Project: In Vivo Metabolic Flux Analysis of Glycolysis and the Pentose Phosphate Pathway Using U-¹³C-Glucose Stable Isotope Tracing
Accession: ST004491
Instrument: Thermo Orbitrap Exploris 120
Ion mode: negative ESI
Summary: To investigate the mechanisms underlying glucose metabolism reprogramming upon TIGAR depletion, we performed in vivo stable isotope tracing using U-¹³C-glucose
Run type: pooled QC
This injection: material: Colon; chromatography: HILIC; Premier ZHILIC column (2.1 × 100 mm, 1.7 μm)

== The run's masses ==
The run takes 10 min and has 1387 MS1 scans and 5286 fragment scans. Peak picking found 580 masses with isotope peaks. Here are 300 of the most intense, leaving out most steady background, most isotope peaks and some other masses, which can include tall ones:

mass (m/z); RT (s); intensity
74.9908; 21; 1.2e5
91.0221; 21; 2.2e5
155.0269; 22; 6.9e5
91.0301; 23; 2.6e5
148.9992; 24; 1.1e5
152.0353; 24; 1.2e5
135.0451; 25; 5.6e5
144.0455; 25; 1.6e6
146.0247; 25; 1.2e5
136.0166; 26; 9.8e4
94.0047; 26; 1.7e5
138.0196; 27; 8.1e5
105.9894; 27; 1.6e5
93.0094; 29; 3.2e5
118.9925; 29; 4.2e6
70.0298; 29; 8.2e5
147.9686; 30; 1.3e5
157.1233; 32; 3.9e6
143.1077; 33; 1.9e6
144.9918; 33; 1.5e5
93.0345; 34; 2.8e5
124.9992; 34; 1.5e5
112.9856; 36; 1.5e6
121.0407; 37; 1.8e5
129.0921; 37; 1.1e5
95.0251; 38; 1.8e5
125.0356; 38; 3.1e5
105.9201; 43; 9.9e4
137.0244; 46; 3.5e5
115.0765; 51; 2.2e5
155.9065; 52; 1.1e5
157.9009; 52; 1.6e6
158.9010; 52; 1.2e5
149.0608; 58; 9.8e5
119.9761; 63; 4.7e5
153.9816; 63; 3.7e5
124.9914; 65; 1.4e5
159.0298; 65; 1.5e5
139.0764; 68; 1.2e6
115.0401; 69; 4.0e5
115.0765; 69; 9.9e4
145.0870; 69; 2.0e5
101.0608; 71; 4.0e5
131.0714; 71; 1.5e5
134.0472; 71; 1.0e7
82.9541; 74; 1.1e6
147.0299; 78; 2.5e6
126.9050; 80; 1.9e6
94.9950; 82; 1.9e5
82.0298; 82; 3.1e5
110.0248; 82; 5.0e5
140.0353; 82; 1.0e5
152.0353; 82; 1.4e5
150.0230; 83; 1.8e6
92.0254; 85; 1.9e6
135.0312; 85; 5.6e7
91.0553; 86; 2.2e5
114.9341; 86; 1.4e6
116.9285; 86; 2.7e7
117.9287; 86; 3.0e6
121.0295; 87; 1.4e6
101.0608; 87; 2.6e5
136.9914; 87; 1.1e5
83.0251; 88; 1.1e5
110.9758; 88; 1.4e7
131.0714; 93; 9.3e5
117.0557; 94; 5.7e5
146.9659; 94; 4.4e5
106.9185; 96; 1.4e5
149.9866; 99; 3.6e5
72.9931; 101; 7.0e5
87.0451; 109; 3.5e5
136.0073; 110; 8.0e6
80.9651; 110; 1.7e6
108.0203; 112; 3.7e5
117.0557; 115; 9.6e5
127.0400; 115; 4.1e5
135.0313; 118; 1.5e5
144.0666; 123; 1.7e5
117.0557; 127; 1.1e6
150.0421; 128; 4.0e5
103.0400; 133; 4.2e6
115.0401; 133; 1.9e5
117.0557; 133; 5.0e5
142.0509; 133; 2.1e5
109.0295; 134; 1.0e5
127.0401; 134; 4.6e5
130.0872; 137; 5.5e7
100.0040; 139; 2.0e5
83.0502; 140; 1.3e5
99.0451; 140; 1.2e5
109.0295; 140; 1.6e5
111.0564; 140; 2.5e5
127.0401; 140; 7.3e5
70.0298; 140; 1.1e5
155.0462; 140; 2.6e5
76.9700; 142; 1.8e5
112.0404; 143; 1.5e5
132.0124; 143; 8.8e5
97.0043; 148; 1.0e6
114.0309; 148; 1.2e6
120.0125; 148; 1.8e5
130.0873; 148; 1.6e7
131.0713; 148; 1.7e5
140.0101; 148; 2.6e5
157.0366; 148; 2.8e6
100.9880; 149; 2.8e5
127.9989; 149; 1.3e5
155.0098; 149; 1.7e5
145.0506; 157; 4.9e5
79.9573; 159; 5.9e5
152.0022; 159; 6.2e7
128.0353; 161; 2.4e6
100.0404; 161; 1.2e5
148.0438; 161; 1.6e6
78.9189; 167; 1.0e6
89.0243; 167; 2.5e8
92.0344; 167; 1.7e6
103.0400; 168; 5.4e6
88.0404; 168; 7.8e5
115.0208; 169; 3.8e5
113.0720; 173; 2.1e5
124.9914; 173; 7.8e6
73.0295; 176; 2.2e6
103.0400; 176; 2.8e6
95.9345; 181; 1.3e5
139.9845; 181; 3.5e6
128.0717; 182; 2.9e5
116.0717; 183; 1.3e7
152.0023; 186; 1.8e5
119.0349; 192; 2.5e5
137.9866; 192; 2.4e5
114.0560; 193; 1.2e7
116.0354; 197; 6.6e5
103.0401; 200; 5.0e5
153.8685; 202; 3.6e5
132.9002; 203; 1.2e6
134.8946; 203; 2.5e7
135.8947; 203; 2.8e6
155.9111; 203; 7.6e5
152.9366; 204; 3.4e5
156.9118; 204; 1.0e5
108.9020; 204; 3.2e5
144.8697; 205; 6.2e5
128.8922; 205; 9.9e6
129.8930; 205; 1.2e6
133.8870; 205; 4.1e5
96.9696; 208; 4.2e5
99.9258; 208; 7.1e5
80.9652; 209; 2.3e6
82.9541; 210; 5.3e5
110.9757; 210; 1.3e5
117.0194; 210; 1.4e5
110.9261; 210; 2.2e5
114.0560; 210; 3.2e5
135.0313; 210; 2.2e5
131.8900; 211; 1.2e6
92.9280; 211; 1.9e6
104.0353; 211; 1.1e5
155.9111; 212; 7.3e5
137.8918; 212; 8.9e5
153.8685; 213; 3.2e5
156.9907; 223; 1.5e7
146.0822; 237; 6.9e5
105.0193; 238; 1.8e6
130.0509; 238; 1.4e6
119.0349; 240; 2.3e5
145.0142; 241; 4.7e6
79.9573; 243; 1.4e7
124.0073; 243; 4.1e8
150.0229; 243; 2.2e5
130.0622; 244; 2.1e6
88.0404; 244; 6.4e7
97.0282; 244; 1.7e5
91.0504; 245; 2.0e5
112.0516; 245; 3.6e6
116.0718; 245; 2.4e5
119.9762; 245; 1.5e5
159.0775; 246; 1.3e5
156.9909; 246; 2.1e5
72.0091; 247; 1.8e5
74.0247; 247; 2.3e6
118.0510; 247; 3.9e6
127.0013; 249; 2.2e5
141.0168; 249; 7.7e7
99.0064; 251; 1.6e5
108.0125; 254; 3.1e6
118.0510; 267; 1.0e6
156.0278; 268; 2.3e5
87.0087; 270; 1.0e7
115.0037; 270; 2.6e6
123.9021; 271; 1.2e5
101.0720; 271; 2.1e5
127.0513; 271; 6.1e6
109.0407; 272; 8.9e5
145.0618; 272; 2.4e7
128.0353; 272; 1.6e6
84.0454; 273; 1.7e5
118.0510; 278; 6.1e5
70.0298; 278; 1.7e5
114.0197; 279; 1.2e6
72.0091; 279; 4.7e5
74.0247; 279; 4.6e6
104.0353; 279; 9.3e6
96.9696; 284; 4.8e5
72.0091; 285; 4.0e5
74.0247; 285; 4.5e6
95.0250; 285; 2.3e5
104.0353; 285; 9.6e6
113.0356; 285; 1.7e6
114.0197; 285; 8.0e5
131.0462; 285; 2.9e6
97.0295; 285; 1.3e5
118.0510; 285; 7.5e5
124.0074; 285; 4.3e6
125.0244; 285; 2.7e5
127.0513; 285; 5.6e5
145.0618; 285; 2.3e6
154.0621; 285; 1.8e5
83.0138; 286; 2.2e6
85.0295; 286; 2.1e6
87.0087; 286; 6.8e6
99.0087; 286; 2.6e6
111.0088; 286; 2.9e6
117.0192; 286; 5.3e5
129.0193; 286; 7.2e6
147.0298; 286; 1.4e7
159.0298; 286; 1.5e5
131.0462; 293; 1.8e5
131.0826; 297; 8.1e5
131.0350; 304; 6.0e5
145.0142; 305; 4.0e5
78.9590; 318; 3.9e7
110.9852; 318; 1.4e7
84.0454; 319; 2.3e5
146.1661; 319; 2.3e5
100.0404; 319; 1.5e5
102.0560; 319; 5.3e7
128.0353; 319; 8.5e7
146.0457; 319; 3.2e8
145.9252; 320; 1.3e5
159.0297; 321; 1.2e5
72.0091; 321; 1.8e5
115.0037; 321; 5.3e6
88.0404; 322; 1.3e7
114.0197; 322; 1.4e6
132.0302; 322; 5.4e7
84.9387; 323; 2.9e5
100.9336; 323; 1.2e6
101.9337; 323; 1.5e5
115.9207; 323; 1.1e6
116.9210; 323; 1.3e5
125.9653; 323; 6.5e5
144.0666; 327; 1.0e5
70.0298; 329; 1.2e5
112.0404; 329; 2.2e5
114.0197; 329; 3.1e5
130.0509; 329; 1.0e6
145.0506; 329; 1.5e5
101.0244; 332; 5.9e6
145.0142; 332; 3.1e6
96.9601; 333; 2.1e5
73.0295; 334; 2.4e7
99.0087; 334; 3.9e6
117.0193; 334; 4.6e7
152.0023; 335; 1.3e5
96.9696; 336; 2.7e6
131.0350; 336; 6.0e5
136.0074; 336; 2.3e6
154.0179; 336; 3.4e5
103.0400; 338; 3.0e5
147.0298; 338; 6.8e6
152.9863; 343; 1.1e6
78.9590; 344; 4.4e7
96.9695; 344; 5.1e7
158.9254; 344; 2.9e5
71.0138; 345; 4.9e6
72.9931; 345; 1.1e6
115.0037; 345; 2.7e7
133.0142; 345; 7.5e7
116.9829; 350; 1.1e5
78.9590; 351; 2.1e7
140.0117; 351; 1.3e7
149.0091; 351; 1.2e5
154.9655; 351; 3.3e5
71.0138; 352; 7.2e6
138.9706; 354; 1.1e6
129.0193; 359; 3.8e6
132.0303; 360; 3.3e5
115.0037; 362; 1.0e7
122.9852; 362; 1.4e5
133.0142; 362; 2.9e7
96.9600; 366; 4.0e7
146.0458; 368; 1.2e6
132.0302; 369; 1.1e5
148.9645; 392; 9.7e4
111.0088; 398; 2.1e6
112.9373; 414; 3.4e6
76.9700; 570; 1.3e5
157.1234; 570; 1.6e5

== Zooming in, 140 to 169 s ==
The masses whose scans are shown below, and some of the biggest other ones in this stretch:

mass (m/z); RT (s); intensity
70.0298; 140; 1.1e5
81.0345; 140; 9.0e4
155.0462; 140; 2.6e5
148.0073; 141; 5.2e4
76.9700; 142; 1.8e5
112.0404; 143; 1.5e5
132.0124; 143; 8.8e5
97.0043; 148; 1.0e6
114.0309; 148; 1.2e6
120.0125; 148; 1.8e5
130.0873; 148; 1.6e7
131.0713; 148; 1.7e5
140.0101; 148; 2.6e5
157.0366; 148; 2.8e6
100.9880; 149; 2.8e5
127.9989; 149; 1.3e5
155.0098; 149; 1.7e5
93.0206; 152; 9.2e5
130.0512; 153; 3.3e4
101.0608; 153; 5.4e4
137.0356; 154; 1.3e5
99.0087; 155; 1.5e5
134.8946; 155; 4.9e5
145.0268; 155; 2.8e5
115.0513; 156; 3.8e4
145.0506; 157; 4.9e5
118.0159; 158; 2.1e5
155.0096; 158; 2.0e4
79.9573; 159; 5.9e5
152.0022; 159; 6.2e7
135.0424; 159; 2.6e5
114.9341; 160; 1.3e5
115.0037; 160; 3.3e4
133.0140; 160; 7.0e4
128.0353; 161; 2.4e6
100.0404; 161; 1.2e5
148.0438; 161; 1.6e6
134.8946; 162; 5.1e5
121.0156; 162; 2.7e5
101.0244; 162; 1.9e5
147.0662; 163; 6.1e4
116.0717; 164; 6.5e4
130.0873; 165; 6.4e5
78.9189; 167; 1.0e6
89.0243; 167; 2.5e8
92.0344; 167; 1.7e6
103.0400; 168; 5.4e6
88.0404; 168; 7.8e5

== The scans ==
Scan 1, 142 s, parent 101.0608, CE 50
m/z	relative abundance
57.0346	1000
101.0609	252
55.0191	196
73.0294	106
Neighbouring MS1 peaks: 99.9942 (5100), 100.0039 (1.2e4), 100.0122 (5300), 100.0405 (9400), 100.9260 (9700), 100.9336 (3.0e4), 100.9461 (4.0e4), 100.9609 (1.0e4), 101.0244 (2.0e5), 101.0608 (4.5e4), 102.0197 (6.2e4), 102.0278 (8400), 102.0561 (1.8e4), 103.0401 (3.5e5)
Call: C5H9O2-; most likely C5H10O2 as [M-H]-. No structure assigned. (p = 0.96).
Possible structures for C5H10O2 [M-H]- (probability):
isovalerate, CC(C)CC(=O)O 0.25
2-methylbutanoate, CCC(C)C(=O)O 0.17
something else 0.58
Annotated peaks:
55.0191 C3H3O- (C2H6O lost)
57.0346 C3H5O- (C2H4O lost)
73.0294 C3H5O2- (C2H4 lost)
101.0609 C5H9O2- (precursor)

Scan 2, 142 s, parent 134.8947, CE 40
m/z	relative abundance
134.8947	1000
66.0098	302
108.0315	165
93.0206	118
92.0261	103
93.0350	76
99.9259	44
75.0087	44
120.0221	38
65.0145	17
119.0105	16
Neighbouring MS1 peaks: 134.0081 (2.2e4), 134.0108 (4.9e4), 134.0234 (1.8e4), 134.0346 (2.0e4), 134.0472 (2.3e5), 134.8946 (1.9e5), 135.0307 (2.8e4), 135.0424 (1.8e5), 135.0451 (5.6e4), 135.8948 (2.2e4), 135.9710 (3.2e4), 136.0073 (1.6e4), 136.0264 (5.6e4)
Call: Not annotated. The spectrum may be mixed.

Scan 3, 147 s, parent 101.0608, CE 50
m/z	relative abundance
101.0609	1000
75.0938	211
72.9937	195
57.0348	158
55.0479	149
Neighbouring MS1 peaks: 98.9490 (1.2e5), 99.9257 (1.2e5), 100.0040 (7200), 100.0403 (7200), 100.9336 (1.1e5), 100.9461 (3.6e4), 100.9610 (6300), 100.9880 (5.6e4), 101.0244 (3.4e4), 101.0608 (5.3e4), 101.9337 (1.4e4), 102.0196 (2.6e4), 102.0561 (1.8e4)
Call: C5H9O2-; most likely C5H10O2 as [M-H]-. No structure assigned. The spectrum may be mixed.

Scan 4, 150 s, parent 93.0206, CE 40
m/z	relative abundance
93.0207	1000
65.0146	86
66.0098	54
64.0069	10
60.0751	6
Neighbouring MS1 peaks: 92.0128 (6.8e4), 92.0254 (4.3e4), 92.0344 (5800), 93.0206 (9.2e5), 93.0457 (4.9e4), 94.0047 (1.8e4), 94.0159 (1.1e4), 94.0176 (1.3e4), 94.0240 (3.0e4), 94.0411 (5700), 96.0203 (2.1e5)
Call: C3HN4-; most likely C3H2N4 as [M-H]-. No structure assigned.

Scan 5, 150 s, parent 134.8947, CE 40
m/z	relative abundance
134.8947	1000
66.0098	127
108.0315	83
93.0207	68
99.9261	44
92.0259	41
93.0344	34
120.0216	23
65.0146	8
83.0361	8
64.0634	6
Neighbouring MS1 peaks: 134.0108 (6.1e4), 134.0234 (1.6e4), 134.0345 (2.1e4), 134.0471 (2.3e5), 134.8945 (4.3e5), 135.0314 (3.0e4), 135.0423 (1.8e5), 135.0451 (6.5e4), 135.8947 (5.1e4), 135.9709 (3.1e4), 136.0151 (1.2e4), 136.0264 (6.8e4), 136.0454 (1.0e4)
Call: No confident match or formula.

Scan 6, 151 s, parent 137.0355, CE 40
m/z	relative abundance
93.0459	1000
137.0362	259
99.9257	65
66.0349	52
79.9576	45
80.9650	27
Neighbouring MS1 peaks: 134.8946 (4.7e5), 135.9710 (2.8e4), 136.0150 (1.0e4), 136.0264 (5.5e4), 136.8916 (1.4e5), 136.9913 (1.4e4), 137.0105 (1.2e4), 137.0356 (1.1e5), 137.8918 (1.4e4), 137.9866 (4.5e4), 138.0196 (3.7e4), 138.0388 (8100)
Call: C6H5N2O2-; most likely C6H6N2O2 as [M-H]-. No structure assigned. (p = 0.99).
Possible structures for C6H6N2O2 [M-H]- (probability):
2-aminonicotinic acid, Nc1ncccc1C(=O)O 0.25
Urocanic acid, O=C(O)C=Cc1cnc[nH]1 0.06
4-aminonicotinic acid, Nc1ccncc1C(=O)O 0.05
something else 0.64
Annotated peaks:
66.0349 C4H4N- (C2HNO2 lost)
93.0459 C5H5N2- (CO2 lost)
137.0362 C6H5N2O2- (precursor)

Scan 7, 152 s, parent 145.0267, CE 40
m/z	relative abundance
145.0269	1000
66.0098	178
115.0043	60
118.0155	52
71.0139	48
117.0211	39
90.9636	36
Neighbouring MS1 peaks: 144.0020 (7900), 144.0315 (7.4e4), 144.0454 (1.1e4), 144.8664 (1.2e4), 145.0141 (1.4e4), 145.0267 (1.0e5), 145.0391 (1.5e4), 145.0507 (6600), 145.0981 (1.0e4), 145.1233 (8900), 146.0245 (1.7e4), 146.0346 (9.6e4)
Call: C5HN6-; most likely C5H2N6 as [M-H]-. No structure assigned.

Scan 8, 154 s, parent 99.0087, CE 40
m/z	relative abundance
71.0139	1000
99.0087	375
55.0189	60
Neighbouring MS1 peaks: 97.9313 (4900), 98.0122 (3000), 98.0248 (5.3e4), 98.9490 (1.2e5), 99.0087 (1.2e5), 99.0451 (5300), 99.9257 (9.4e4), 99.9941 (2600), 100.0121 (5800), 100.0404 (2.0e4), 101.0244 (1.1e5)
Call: C4H3O3-; most likely C4H4O3 as [M-H]-. No structure assigned. (p = 0.84) The spectrum may be mixed.
Annotated peaks:
55.0189 C3H3O- (CO2 lost)
71.0139 C3H3O2- (CO lost)
99.0087 C4H3O3- (precursor)

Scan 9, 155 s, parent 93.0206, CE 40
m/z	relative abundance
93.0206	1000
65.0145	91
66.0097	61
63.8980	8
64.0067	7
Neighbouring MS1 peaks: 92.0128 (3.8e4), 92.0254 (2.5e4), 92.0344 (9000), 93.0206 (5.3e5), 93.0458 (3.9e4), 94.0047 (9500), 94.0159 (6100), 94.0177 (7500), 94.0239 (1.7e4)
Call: C3HN4-; most likely C3H2N4 as [M-H]-. No structure assigned.

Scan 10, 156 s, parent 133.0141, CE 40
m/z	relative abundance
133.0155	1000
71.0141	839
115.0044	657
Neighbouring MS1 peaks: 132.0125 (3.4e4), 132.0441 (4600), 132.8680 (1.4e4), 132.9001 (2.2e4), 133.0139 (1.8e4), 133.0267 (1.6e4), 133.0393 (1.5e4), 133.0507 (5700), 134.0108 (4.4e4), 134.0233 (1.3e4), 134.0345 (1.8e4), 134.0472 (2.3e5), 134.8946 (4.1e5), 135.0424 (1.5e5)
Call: Ion formula C4H5O5-; adduct and structure open. A better scan would help confirm this. (p = 0.98) The spectrum may be mixed.
Annotated peaks:
71.0141 C3H3O2- (CH2O3 lost)
115.0044 C4H3O4- (H2O lost)
133.0155 C4H5O5- (precursor)

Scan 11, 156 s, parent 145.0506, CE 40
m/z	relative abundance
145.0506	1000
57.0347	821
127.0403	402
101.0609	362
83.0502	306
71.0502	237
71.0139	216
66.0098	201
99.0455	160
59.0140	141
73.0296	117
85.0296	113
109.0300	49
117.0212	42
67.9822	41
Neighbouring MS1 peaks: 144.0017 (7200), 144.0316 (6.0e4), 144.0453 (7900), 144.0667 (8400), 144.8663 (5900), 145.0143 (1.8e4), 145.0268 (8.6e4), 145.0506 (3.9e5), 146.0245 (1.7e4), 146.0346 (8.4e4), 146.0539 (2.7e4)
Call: Level 3: related to the [M-H]- ion of 3-Hydroxyglutaric acid, O=C(O)CC(O)CC(=O)O, with +CH2 -O (-1.9793 Da). That gives C6H10O4 ([M-H]-). The scaffold is a hypothesis.
Annotated peaks:
57.0347 C3H5O- (C3H4O3 lost)
59.0140 C2H3O2- (C4H6O2 lost)
83.0502 C5H7O- (CH2O3 lost)
85.0296 C4H5O2- (C2H4O2 lost)
99.0455 C5H7O2- (CH2O2 lost)
101.0609 C5H9O2- (CO2 lost)
127.0403 C6H7O3- (H2O lost)
145.0506 C6H9O4- (precursor)

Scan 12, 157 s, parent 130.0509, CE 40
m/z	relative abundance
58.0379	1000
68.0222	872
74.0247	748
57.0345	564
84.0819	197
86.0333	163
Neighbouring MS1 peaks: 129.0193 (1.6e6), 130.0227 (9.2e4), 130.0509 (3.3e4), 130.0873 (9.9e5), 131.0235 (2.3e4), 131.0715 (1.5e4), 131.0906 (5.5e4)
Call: Ion formula C5H8NO3-; adduct and structure open. The spectrum may be mixed.

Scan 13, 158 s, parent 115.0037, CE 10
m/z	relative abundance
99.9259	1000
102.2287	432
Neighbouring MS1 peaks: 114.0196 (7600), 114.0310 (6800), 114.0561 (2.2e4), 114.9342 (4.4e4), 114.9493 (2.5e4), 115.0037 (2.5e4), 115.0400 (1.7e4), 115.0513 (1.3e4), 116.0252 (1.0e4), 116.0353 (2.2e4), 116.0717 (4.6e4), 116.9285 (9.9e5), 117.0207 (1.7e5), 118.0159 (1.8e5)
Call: Ion formula C4H3O4-; adduct and structure open. A better scan would help confirm this. The spectrum may be mixed.

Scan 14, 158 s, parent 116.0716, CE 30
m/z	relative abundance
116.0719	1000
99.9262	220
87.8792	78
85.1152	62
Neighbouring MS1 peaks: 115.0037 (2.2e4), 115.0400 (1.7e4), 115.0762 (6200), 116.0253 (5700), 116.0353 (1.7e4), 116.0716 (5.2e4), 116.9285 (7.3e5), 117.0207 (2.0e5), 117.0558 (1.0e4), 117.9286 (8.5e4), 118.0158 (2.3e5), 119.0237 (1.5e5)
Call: Ion formula probably C5H10NO2-.

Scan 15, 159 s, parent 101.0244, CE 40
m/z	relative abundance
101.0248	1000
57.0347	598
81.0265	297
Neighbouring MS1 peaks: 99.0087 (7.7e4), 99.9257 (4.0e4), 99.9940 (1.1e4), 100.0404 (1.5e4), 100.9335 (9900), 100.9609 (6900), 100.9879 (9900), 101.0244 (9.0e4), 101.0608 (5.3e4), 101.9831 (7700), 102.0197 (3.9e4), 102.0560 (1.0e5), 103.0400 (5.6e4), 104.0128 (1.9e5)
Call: Ion formula C4H5O3-; adduct and structure open. A better scan would help confirm this. (p = 0.98).
Annotated peaks:
57.0347 C3H5O- (CO2 lost)
101.0248 C4H5O3- (precursor)

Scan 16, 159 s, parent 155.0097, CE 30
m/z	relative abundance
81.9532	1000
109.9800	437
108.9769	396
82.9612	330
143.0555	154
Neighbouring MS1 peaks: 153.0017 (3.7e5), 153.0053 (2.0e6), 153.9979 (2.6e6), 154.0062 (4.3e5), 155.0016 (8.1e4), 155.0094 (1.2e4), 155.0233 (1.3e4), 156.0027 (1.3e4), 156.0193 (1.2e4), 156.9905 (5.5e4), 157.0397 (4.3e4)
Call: Reads as inorganic or metal-containing ion. (p = 0.80) The spectrum may be mixed.

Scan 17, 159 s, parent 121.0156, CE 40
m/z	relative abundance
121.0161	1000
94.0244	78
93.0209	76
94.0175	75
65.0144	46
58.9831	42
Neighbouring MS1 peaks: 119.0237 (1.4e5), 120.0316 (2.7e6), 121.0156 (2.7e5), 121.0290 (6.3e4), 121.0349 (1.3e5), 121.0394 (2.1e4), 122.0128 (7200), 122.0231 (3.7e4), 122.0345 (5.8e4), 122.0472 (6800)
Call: Ion formula probably C4HN4O-.

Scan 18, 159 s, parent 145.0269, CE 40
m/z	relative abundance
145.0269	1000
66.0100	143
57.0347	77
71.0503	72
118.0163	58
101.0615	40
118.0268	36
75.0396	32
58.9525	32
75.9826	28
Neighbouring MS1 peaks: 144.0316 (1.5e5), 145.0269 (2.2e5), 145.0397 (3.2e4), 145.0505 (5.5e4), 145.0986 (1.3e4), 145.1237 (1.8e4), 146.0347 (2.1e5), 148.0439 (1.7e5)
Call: Ion formula C5HN6-; adduct and structure open. A better scan would help confirm this.

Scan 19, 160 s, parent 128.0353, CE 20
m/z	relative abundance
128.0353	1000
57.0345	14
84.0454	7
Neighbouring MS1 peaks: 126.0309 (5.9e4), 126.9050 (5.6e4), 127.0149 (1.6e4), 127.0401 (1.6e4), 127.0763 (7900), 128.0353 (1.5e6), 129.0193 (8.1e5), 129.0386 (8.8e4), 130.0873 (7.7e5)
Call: Ion formula C5H6NO3-; adduct and structure open. (p = 0.99).
Annotated peaks:
57.0345 C3H5O- (C2HNO2 lost)
84.0454 C4H6NO- (CO2 lost)
128.0353 C5H6NO3- (precursor)

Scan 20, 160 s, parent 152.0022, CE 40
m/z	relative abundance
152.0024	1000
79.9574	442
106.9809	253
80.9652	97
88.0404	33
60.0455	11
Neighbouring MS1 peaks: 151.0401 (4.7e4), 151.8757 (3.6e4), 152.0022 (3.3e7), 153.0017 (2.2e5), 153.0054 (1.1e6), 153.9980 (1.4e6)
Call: C3H6NO4S-; most likely C3H7NO4S as [M-H]-. No structure assigned. (p = 1.00). Likely class: Organic sulfonic acids and derivatives.
Possible structures for C3H7NO4S [M-H]- (probability):
2-formamidoethanesulfonic acid, O=CNCCS(=O)(=O)O (in silico) 0.19
something else 0.81
Annotated peaks:
80.9652 HO3S- (C3H5NO lost)
88.0404 C3H6NO2- (O2S lost)
106.9809 C2H3O3S- (CH3NO lost)
152.0024 C3H6NO4S- (precursor)

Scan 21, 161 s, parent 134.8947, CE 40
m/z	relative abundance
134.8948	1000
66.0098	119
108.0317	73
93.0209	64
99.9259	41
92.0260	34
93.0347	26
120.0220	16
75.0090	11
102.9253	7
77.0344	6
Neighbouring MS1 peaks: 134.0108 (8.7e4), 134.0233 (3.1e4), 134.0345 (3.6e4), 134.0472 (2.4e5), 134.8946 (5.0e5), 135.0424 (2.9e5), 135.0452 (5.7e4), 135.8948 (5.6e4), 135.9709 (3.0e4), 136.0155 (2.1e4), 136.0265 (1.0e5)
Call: Not annotated.

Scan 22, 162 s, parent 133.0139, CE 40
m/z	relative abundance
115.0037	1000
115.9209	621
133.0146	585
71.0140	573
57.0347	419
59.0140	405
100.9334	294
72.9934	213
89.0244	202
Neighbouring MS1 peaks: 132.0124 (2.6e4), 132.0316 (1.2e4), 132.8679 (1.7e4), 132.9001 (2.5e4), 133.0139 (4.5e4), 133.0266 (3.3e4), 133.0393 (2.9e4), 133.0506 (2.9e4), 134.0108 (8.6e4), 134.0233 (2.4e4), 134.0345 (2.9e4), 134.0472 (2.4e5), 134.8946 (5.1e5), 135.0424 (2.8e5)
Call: Ion formula C4H5O5-; adduct and structure open. A better scan would help confirm this. (p = 0.97) The spectrum may be mixed.
Annotated peaks:
59.0140 C2H3O2- (C2H2O3 lost)
71.0140 C3H3O2- (CH2O3 lost)
72.9934 C2HO3- (C2H4O2 lost)
89.0244 C3H5O3- (CO2 lost)
115.0037 C4H3O4- (H2O lost)
133.0146 C4H5O5- (precursor)

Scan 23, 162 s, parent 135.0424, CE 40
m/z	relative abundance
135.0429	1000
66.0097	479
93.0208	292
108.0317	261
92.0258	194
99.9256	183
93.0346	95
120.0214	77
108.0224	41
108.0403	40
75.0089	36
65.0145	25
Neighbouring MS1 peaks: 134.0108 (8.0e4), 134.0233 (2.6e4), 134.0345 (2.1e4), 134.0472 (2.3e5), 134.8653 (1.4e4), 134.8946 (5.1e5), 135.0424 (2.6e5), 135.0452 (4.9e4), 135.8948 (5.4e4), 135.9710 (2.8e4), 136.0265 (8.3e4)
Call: C4H3N6-; most likely C4H4N6 as [M-H]-. No structure assigned. (p = 0.99)

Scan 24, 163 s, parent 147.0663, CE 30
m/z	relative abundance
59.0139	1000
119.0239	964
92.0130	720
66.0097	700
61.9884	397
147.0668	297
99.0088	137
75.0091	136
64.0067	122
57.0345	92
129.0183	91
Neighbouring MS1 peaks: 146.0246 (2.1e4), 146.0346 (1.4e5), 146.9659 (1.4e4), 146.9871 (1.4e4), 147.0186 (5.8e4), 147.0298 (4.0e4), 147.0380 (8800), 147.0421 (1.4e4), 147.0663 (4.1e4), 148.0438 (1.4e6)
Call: Ion formula C6H11O4-; adduct and structure open. The spectrum may be mixed.

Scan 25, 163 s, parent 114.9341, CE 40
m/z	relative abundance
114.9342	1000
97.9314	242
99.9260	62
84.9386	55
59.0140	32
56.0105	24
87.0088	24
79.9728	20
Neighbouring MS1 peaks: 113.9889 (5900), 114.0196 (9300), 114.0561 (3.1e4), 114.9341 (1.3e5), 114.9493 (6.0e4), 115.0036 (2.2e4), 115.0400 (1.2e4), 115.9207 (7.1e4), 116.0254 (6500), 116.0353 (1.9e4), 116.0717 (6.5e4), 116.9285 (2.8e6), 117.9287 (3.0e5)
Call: No confident match or formula.

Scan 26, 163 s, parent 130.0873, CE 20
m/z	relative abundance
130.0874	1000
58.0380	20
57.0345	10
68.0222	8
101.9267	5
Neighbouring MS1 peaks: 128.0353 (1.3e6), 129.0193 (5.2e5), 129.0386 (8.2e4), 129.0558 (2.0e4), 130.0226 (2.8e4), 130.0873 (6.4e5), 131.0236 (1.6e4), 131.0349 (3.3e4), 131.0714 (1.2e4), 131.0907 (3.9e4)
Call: Ion formula C6H12NO2-; adduct and structure open.

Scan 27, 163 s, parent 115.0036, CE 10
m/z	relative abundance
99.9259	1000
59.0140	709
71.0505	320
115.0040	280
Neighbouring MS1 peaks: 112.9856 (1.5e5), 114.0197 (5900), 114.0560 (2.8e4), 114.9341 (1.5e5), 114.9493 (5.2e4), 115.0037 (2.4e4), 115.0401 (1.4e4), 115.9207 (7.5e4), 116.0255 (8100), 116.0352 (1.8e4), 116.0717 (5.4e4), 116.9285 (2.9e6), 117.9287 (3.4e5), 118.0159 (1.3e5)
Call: C4H3O4-; most likely C4H4O4 as [M-H]-. No structure assigned. The spectrum may be mixed.

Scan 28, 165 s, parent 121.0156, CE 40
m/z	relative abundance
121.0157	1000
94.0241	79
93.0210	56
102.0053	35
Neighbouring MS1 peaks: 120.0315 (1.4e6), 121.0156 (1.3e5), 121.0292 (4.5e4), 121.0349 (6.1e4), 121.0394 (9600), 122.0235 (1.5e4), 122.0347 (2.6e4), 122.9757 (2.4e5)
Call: Ion formula probably C4HN4O-. A better scan would help confirm this.

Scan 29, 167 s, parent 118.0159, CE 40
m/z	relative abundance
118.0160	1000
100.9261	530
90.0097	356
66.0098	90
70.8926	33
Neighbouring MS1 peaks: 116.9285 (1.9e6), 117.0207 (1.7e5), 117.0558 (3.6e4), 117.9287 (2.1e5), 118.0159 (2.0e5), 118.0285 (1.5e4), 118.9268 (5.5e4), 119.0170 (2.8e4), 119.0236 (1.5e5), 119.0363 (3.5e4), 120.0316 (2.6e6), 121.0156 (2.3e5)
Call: Ion formula probably C4N5-. The spectrum may be mixed.

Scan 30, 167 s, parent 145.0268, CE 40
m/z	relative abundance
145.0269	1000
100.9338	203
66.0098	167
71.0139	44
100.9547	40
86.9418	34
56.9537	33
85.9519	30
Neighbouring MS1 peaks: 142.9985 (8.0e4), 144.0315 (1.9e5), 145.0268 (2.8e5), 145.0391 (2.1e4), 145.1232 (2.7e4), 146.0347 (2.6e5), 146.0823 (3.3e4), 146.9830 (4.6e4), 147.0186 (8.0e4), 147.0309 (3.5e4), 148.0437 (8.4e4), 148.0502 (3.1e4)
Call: Reads as inorganic or metal-containing ion. (p = 0.65)

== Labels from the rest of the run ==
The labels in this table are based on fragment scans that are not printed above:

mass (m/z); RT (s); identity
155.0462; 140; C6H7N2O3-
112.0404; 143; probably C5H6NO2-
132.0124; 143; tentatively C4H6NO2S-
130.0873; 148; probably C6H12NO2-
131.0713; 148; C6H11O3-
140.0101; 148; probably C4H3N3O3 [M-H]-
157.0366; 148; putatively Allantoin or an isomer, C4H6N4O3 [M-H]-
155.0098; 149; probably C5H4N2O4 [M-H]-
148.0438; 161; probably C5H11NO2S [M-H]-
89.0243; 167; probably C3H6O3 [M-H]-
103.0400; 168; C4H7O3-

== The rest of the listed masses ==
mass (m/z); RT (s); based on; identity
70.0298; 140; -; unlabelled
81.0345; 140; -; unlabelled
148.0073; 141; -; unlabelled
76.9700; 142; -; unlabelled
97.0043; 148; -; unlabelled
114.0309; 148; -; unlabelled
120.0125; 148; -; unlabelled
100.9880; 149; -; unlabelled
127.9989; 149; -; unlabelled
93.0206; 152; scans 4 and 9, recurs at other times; probably C3H2N4 [M-H]- (perhaps background, or a peak's tail)
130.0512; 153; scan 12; probably C5H8NO3- (the spectrum may be mixed)
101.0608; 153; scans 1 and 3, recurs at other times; probably C5H10O2 [M-H]- (perhaps background, or a peak's tail)
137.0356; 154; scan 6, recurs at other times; probably C6H6N2O2 [M-H]- (perhaps background, or a peak's tail)
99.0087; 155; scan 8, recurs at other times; probably C4H4O3 [M-H]- (the spectrum may be mixed) (perhaps background, or a peak's tail)
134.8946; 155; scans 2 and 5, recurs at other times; unlabelled (perhaps background, or a peak's tail)
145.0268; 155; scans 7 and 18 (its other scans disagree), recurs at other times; probably C5H2N6 [M-H]- (perhaps background, or a peak's tail)
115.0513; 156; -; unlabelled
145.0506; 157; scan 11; probably C6H10O4 [M-H]-
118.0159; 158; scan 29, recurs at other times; tentatively C4N5- (the spectrum may be mixed) (perhaps background, or a peak's tail)
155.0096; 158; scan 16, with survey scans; probably an isotope peak of 152.0022
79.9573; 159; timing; probably an in-source fragment of the molecule that gives 152.0022 (C3H7NO4S)
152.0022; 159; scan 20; probably C3H7NO4S [M-H]-
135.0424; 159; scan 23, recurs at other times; probably C4H4N6 [M-H]- (perhaps background, or a peak's tail)
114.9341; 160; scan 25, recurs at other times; unlabelled (perhaps background, or a peak's tail)
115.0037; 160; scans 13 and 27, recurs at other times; probably C4H4O4 [M-H]- (the spectrum may be mixed) (perhaps background, or a peak's tail)
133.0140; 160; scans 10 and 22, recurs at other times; probably C4H5O5- (the spectrum may be mixed) (perhaps background, or a peak's tail)
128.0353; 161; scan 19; C5H6NO3-
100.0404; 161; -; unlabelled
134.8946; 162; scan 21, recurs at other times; unlabelled (perhaps background, or a peak's tail)
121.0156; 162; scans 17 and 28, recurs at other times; tentatively C4HN4O- (perhaps background, or a peak's tail)
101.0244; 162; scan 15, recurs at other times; probably C4H5O3- (perhaps background, or a peak's tail)
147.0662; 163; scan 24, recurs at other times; probably C6H11O4- (the spectrum may be mixed) (perhaps background, or a peak's tail)
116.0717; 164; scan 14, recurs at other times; tentatively C5H10NO2- (perhaps background, or a peak's tail)
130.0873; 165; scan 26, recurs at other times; probably C6H12NO2- (perhaps background, or a peak's tail)
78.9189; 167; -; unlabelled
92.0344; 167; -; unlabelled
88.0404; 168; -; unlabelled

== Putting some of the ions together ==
- At 159 s, 2 masses probably come from one molecule, C3H7NO4S: 152.0022 [M-H]- and 79.9573 fragment.